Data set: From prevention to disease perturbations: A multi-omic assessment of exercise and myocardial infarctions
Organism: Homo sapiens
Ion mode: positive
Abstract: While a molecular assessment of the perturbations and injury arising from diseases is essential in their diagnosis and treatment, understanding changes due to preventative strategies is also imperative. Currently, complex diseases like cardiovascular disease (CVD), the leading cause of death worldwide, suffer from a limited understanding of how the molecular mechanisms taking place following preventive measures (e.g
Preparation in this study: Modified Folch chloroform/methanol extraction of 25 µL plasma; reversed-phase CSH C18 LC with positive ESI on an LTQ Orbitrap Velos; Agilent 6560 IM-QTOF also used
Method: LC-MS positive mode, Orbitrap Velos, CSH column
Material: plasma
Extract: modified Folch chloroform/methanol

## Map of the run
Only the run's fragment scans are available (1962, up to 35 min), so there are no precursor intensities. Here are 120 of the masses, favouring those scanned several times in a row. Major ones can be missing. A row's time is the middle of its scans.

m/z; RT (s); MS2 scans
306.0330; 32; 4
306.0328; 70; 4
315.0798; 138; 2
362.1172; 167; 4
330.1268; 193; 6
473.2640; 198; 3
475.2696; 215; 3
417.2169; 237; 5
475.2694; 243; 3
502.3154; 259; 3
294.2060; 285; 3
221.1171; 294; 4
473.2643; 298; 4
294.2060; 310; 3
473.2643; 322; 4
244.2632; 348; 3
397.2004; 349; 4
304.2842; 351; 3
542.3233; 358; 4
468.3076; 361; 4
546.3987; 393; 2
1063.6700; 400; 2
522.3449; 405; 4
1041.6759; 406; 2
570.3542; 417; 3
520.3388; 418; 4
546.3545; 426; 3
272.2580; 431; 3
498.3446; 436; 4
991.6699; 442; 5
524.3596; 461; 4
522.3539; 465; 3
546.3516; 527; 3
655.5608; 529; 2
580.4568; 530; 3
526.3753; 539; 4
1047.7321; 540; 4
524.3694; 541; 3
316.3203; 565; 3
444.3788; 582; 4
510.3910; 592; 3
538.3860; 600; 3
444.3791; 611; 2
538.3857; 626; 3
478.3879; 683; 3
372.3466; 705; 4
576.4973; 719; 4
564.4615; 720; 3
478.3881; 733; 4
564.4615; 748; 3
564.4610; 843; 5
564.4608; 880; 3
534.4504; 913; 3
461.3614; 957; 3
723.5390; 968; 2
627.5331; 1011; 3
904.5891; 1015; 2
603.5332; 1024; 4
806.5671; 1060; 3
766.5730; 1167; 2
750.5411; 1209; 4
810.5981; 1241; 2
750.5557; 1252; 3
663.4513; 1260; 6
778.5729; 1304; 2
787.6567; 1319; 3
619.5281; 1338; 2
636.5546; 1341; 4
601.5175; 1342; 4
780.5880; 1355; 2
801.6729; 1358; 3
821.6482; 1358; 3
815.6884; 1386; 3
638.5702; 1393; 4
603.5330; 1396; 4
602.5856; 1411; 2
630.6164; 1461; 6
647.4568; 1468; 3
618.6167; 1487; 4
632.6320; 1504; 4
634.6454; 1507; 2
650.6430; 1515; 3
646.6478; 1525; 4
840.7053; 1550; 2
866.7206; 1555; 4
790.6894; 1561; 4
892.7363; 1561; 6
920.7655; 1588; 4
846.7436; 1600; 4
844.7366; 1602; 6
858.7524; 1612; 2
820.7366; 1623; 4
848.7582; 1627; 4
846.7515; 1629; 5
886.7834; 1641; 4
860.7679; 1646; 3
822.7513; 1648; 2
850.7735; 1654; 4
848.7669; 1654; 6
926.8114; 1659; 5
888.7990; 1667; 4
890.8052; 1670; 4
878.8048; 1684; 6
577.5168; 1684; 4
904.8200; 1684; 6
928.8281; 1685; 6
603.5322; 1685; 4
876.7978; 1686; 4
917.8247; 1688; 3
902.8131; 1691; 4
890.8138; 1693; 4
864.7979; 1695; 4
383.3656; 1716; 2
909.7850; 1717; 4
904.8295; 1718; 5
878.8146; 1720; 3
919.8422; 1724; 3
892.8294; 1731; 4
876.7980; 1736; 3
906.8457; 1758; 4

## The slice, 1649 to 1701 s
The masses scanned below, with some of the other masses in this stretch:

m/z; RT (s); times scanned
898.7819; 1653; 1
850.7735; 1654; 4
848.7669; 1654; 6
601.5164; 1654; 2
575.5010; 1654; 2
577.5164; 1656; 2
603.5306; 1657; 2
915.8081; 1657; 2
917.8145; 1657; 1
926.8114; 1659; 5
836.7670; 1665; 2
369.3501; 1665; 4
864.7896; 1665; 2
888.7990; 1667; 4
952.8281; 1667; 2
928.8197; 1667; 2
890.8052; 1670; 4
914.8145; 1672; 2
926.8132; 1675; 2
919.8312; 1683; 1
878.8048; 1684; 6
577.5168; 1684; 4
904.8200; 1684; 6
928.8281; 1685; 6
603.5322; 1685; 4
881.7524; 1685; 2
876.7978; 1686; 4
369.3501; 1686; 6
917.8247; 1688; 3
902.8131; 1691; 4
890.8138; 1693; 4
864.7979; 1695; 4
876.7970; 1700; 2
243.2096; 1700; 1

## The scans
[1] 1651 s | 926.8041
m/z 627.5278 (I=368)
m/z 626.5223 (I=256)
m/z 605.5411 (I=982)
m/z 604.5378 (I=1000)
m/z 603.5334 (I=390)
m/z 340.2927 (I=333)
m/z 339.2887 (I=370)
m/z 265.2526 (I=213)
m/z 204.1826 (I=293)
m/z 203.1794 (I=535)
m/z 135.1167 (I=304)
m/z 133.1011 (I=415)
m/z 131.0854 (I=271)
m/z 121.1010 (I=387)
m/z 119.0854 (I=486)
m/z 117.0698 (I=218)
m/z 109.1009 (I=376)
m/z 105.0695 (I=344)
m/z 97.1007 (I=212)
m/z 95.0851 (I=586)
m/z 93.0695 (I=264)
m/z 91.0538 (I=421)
Best ion formula, uncertain: C59H106NO6+. Class: Glycerolipids. The selected precursor is its M+2 isotope peak.

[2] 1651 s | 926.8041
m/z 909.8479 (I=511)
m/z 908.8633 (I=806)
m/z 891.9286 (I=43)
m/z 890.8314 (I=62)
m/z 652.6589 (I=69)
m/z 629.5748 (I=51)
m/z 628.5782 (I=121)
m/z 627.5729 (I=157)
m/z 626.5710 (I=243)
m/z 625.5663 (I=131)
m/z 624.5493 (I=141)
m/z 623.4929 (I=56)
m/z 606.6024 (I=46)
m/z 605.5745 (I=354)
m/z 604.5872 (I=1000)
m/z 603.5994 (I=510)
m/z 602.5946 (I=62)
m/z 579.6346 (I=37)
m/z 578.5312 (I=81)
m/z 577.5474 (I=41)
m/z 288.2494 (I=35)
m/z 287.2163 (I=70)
Best ion formula, uncertain: C59H106NO6+. The selected precursor is its M+2 isotope peak.

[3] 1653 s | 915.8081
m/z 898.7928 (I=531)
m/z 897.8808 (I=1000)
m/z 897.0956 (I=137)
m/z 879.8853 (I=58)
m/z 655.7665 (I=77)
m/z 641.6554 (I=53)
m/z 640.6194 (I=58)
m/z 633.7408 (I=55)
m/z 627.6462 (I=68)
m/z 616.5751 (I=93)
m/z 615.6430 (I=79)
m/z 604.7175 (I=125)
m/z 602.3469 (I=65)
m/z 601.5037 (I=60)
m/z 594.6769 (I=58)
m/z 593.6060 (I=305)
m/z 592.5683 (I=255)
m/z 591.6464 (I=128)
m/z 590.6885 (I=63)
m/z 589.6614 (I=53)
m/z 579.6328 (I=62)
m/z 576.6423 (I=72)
Ion formula C57H107N2O6+; adduct and structure open. This ion alone may not settle the call.

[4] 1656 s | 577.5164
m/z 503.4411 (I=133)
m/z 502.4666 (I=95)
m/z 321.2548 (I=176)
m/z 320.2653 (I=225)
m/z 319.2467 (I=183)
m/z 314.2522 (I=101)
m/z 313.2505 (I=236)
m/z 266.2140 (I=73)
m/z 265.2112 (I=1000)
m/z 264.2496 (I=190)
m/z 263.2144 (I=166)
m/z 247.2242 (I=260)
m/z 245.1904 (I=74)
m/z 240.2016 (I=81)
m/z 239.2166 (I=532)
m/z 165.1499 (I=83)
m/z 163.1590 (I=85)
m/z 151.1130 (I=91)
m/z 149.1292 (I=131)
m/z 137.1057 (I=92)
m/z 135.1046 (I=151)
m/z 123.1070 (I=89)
Ion formula C37H69O4+; adduct and structure open. A better scan would help confirm this. Some main peaks are unassigned, so the spectrum may be mixed.

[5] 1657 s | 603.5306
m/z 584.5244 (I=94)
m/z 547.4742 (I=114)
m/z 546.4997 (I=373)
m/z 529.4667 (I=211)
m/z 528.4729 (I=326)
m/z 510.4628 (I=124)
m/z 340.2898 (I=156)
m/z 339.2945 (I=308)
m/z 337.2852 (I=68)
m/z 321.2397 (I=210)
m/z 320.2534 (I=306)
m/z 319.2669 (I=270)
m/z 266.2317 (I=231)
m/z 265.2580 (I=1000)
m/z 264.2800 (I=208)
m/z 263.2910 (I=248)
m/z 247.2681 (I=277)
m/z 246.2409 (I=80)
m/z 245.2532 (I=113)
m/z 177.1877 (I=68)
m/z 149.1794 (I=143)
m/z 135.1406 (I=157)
Ion formula C39H71O4+; adduct and structure open. A better scan would help confirm this. Some main peaks are unassigned, so the spectrum may be mixed.

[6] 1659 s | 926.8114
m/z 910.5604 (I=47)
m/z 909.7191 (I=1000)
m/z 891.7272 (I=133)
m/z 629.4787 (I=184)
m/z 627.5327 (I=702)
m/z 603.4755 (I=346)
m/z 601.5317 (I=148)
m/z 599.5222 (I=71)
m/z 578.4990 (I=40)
Ion formula C59H108NO6+; adduct and structure open. A better scan would help confirm this. Some main peaks are unassigned, so the spectrum may be mixed.

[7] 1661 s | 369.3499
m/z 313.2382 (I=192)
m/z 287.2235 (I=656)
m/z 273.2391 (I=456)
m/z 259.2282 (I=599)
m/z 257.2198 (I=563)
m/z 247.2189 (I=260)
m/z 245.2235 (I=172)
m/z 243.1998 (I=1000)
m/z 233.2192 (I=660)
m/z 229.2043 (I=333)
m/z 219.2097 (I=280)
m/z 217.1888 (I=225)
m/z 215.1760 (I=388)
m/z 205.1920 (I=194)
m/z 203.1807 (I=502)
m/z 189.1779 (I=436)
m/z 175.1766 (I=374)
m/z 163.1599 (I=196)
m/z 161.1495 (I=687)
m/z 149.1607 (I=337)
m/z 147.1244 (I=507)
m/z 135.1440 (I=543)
Ion formula C27H45+; adduct and structure open. A better scan would help confirm this. Some main peaks are unassigned, so the spectrum may be mixed.

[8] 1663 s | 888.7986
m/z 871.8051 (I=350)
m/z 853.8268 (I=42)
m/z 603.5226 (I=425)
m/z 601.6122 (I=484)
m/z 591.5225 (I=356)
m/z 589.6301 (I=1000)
Best ion formula, uncertain: C56H106NO6+. Class: Glycerolipids.
Peak assignments: m/z 603.5226 C38H69NO4+•; m/z 591.5225 C37H69NO4+•; m/z 589.6301 C41H81O+

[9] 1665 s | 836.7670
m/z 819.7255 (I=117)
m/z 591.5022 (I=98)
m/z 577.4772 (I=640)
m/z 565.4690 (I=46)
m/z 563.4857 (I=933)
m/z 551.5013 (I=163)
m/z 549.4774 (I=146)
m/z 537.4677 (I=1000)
Ion formula C52H102NO6+; adduct and structure open. A better scan would help confirm this. Some main peaks are unassigned, so the spectrum may be mixed.

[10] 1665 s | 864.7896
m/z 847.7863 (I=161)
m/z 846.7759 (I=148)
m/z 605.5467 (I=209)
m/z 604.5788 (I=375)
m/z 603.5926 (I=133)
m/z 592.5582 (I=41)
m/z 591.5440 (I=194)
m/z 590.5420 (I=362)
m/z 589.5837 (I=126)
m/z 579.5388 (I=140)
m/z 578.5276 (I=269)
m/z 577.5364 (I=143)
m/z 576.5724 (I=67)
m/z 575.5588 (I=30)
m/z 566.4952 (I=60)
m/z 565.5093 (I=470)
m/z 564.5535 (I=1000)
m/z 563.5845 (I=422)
Best ion formula, uncertain: C54H104NO6+. The selected precursor is its M+2 isotope peak.

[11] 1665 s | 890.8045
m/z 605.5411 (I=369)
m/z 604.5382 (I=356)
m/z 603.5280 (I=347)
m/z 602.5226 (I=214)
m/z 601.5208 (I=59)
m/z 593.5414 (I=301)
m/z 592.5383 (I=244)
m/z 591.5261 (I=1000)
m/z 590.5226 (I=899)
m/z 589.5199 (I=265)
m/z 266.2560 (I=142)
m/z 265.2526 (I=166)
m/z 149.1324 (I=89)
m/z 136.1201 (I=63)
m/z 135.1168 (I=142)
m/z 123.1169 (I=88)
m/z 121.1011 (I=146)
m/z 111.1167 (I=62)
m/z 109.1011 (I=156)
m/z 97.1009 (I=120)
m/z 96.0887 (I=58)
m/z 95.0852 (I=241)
Best ion formula, uncertain: C56H106NO6+. The selected precursor is its M+2 isotope peak.

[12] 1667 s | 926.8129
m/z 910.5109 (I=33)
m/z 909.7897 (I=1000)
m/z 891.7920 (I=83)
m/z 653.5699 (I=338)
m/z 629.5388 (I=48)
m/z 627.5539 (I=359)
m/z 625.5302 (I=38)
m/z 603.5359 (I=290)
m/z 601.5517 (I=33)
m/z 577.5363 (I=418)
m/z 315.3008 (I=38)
Best ion formula, uncertain: C59H108NO6+.
Peak assignments: m/z 909.7897 C59H105O6+ loss of NH3; m/z 653.5699 C40H77O6+; m/z 627.5539 C38H75O6+; m/z 603.5359 C39H71O4+

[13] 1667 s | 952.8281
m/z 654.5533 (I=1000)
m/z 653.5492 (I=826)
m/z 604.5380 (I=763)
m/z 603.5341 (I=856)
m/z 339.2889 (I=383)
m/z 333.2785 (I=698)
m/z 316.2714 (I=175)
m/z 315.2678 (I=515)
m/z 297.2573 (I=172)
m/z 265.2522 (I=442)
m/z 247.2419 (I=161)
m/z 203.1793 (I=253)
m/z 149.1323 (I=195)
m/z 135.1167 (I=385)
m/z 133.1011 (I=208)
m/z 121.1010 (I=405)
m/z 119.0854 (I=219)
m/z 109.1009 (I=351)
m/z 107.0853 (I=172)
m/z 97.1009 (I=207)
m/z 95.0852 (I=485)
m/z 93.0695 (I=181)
triacylglycerol; TG 58:6; C61H106O6; [M+NH4]+. Only the total of carbons and double bonds is known.
Peak assignments: m/z 653.5492 C43H73O4+; m/z 603.5341 C39H71O4+; m/z 339.2889 C21H39O3+; m/z 333.2785 C22H37O2+; m/z 315.2678 C22H35O+; m/z 297.2573 C22H33+; m/z 265.2522 C18H33O+; m/z 247.2419 C18H31+; m/z 203.1793 C15H23+; m/z 149.1323 C11H17+; m/z 135.1167 C10H15+; m/z 133.1011 C10H13+; m/z 121.1010 C9H13+; m/z 119.0854 C9H11+; m/z 109.1009 C8H13+; m/z 107.0853 C8H11+; m/z 97.1009 C7H13+; m/z 95.0852 C7H11+; m/z 93.0695 C7H9+

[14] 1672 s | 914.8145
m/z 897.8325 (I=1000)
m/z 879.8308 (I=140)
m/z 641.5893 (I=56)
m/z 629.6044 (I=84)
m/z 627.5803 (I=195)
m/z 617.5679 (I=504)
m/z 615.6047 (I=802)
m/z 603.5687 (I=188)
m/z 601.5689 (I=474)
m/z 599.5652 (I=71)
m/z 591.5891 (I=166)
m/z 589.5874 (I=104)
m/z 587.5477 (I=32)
Ion formula C58H108NO6+; adduct and structure open. A better scan would help confirm this.

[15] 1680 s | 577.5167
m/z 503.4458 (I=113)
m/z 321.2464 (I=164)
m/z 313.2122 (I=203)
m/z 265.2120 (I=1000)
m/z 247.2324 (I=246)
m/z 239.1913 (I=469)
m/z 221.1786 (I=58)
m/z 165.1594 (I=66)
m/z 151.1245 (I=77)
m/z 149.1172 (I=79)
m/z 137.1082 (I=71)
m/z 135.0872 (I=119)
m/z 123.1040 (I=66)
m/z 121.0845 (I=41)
Best ion formula, uncertain: C37H69O4+. A better scan would help confirm this. Some main peaks are unassigned, so the spectrum may be mixed.

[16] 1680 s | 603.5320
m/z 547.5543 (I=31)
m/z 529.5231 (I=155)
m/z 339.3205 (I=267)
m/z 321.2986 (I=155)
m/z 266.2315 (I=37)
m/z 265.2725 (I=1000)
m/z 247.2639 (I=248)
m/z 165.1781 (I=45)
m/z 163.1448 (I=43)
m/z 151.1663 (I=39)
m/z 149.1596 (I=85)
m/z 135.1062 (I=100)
Best ion formula, uncertain: C39H71O4+. A better scan would help confirm this. Some main peaks are unassigned, so the spectrum may be mixed.

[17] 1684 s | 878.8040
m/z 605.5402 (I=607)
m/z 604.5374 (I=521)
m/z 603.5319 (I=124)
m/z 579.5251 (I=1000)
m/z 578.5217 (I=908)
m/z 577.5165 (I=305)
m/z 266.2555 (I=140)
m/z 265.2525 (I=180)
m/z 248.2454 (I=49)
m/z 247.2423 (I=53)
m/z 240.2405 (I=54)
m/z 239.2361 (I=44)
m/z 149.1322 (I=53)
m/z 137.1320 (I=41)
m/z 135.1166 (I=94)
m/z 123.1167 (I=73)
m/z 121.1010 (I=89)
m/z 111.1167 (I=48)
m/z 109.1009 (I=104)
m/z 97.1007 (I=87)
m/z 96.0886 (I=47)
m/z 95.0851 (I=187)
Ion formula C55H106NO6+; adduct and structure open. The selected precursor is its M+2 isotope peak.

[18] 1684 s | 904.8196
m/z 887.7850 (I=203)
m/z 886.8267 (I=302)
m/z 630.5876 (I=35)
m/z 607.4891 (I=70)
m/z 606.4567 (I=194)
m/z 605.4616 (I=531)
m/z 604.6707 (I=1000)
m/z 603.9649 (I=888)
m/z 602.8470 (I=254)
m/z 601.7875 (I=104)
Best ion formula, uncertain: C57H108NO6+. The selected precursor is its M+2 isotope peak.

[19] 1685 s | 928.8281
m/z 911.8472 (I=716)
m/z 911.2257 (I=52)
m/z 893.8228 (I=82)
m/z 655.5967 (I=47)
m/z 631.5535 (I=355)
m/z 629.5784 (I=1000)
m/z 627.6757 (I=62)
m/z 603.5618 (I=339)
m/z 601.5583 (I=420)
Ion formula C59H110NO6+; adduct and structure open. A better scan would help confirm this.

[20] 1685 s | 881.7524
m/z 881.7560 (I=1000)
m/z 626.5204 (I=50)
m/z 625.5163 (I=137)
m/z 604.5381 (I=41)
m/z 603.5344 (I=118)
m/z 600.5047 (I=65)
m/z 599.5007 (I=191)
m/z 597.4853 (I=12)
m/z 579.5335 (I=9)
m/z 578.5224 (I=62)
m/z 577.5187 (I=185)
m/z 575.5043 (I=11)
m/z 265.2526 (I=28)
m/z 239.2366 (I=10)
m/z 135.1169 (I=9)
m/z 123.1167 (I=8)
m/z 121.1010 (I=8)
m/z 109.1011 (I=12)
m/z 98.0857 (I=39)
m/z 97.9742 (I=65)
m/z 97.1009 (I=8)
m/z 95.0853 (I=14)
Likely formula C55H102O6 ([M+Na]+, ion C55H102NaO6+). Class: Glycerolipids.
Peak assignments: m/z 881.7560 C55H102NaO6+ (precursor); m/z 625.5163 C39H70NaO4+; m/z 603.5344 C39H71O4+; m/z 597.4853 C37H66NaO4+; m/z 577.5187 C37H69O4+; m/z 575.5043 C37H67O4+; m/z 265.2526 C18H33O+; m/z 239.2366 C16H31O+; m/z 135.1169 C10H15+; m/z 109.1011 C8H13+; m/z 97.1009 C7H13+; m/z 95.0853 C7H11+

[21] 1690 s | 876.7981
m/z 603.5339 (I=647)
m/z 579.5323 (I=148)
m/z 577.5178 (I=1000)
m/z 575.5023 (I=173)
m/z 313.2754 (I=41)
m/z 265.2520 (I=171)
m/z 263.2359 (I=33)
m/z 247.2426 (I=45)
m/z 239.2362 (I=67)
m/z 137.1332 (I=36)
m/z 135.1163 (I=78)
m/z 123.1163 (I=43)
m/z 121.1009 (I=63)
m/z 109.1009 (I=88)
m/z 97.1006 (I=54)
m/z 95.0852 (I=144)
Appears at about the same time as scan 20, and together they fit one molecule, C55H102O6, as [M+Na]+ there and [M+NH4]+ here. Level 3: TG 52:2 | C55H102O6 | [M+NH4]+. Only the total of carbons and double bonds is known.
Peak assignments: m/z 603.5339 C39H71O4+; m/z 579.5323 C37H71O4+; m/z 577.5178 C37H69O4+; m/z 575.5023 C37H67O4+; m/z 265.2520 C18H33O+; m/z 247.2426 C18H31+; m/z 239.2362 C16H31O+; m/z 135.1163 C10H15+; m/z 123.1163 C9H15+; m/z 121.1009 C9H13+; m/z 109.1009 C8H13+; m/z 97.1006 C7H13+; m/z 95.0852 C7H11+

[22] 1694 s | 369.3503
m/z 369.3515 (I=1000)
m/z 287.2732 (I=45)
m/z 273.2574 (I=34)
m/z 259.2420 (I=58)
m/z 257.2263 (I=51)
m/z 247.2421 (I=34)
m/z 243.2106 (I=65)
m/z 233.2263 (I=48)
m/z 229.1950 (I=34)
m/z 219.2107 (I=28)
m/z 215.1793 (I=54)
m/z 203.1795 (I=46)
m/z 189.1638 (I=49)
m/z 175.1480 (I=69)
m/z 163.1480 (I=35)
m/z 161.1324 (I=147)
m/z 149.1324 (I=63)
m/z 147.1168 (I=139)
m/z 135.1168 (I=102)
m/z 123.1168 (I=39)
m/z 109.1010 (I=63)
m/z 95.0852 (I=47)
Ion formula C27H45+; adduct and structure open. Class: Steroids and steroid derivatives.
Peak assignments: m/z 369.3515 C27H45+ (precursor); m/z 287.2732 C21H35+ loss of C6H10; m/z 273.2574 C20H33+ loss of C7H12; m/z 259.2420 C19H31+; m/z 257.2263 C19H29+; m/z 247.2421 C18H31+; m/z 243.2106 C18H27+; m/z 233.2263 C17H29+; m/z 229.1950 C17H25+; m/z 219.2107 C16H27+; m/z 215.1793 C16H23+; m/z 203.1795 C15H23+; m/z 189.1638 C14H21+; m/z 175.1480 C13H19+; m/z 163.1480 C12H19+; m/z 161.1324 C12H17+; m/z 149.1324 C11H17+; m/z 147.1168 C11H15+; m/z 135.1168 C10H15+; m/z 123.1168 C9H15+; m/z 109.1010 C8H13+; m/z 95.0852 C7H11+

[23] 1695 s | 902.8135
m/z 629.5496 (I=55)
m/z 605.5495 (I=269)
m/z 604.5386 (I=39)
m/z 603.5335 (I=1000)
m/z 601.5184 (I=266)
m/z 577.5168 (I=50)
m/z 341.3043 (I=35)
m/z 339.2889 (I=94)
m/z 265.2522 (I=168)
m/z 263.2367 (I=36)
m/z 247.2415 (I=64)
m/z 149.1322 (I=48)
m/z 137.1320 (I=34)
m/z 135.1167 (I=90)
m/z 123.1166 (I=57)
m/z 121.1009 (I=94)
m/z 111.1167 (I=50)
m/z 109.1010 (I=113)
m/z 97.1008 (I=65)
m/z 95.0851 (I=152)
[M+NH4]+ of TG 54:3, C57H104O6 (rule-based lipid annotation). Only the total of carbons and double bonds is known.
Peak assignments: m/z 629.5496 C41H73O4+; m/z 605.5495 C39H73O4+; m/z 603.5335 C39H71O4+; m/z 601.5184 C39H69O4+; m/z 577.5168 C37H69O4+; m/z 339.2889 C21H39O3+; m/z 265.2522 C18H33O+; m/z 247.2415 C18H31+; m/z 149.1322 C11H17+; m/z 135.1167 C10H15+; m/z 123.1166 C9H15+; m/z 121.1009 C9H13+; m/z 111.1167 C8H15+; m/z 109.1010 C8H13+; m/z 97.1008 C7H13+; m/z 95.0851 C7H11+

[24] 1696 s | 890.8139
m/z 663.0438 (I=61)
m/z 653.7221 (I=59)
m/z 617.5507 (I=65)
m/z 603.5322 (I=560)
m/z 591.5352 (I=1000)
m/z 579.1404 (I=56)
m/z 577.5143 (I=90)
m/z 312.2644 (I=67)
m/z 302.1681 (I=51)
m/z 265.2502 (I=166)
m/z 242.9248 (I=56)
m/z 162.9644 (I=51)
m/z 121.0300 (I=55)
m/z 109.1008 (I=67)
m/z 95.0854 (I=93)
triacylglycerol; TG 53:2; C56H104O6; [M+NH4]+.
Peak assignments: m/z 617.5507 C40H73O4+; m/z 603.5322 C39H71O4+; m/z 591.5352 C38H71O4+; m/z 109.1008 C8H13+; m/z 95.0854 C7H11+

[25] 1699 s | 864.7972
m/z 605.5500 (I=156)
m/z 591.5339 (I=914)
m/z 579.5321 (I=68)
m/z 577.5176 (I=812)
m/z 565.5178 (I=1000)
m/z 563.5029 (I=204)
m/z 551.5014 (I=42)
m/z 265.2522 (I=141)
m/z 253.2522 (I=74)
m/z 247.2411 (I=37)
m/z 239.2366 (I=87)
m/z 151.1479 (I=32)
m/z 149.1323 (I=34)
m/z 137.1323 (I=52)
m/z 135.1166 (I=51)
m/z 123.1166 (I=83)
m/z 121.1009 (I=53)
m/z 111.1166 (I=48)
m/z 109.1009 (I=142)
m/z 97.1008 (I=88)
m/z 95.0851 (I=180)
Lipid: TG 51:1 (C54H102O6, [M+NH4]+). Sum composition; the individual chains are not resolved.
Peak assignments: m/z 605.5500 C39H73O4+; m/z 591.5339 C38H71O4+; m/z 579.5321 C37H71O4+; m/z 577.5176 C37H69O4+; m/z 565.5178 C36H69O4+; m/z 563.5029 C36H67O4+; m/z 551.5014 C35H67O4+; m/z 265.2522 C18H33O+; m/z 253.2522 C17H33O+; m/z 239.2366 C16H31O+; m/z 137.1323 C10H17+; m/z 135.1166 C10H15+; m/z 123.1166 C9H15+; m/z 121.1009 C9H13+; m/z 111.1166 C8H15+; m/z 109.1009 C8H13+; m/z 97.1008 C7H13+; m/z 95.0851 C7H11+

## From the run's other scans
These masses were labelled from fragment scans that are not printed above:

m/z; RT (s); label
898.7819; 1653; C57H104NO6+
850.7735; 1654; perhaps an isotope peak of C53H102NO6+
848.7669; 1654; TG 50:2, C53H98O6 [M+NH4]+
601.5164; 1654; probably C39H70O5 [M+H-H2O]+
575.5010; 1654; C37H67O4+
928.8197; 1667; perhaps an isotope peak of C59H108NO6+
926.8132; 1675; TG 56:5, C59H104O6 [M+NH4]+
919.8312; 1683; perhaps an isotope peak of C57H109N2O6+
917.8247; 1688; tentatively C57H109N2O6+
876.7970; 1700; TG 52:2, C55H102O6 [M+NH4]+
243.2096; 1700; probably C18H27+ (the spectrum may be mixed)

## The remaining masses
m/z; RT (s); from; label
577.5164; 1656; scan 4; probably C37H69O4+ (the spectrum may be mixed)
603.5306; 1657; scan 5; probably C39H71O4+ (the spectrum may be mixed)
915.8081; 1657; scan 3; probably C57H107N2O6+
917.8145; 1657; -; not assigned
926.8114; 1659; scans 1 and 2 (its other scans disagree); perhaps an isotope peak of C59H106NO6+
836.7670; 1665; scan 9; probably C52H102NO6+ (the spectrum may be mixed)
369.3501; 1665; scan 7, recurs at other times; probably C27H45+ (the spectrum may be mixed) (perhaps background, or a peak's tail)
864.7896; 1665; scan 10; perhaps an isotope peak of C54H104NO6+
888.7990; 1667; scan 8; tentatively C56H106NO6+
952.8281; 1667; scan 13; TG 58:6, C61H106O6 [M+NH4]+
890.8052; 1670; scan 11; perhaps an isotope peak of C56H106NO6+
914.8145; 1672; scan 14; probably C58H108NO6+
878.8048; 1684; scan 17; perhaps an isotope peak of C55H106NO6+
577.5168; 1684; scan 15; tentatively C37H69O4+ (the spectrum may be mixed)
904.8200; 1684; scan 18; perhaps an isotope peak of C57H108NO6+
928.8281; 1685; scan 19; probably C59H110NO6+
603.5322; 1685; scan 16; tentatively C39H71O4+ (the spectrum may be mixed)
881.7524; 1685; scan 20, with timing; probably [M+Na]+ of the molecule that gives 876.7978 (TG 52:2)
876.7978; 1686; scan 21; TG 52:2, C55H102O6 [M+NH4]+
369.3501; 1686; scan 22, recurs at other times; C27H45+ (perhaps background, or a peak's tail)
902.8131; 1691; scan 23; TG 54:3, C57H104O6 [M+NH4]+
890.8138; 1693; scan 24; TG 53:2, C56H104O6 [M+NH4]+
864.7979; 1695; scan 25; TG 51:1, C54H102O6 [M+NH4]+

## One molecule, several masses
- At 1686 s, 2 masses probably come from one molecule, TG 52:2 (C55H102O6): 876.7978 [M+NH4]+ and 881.7524 [M+Na]+.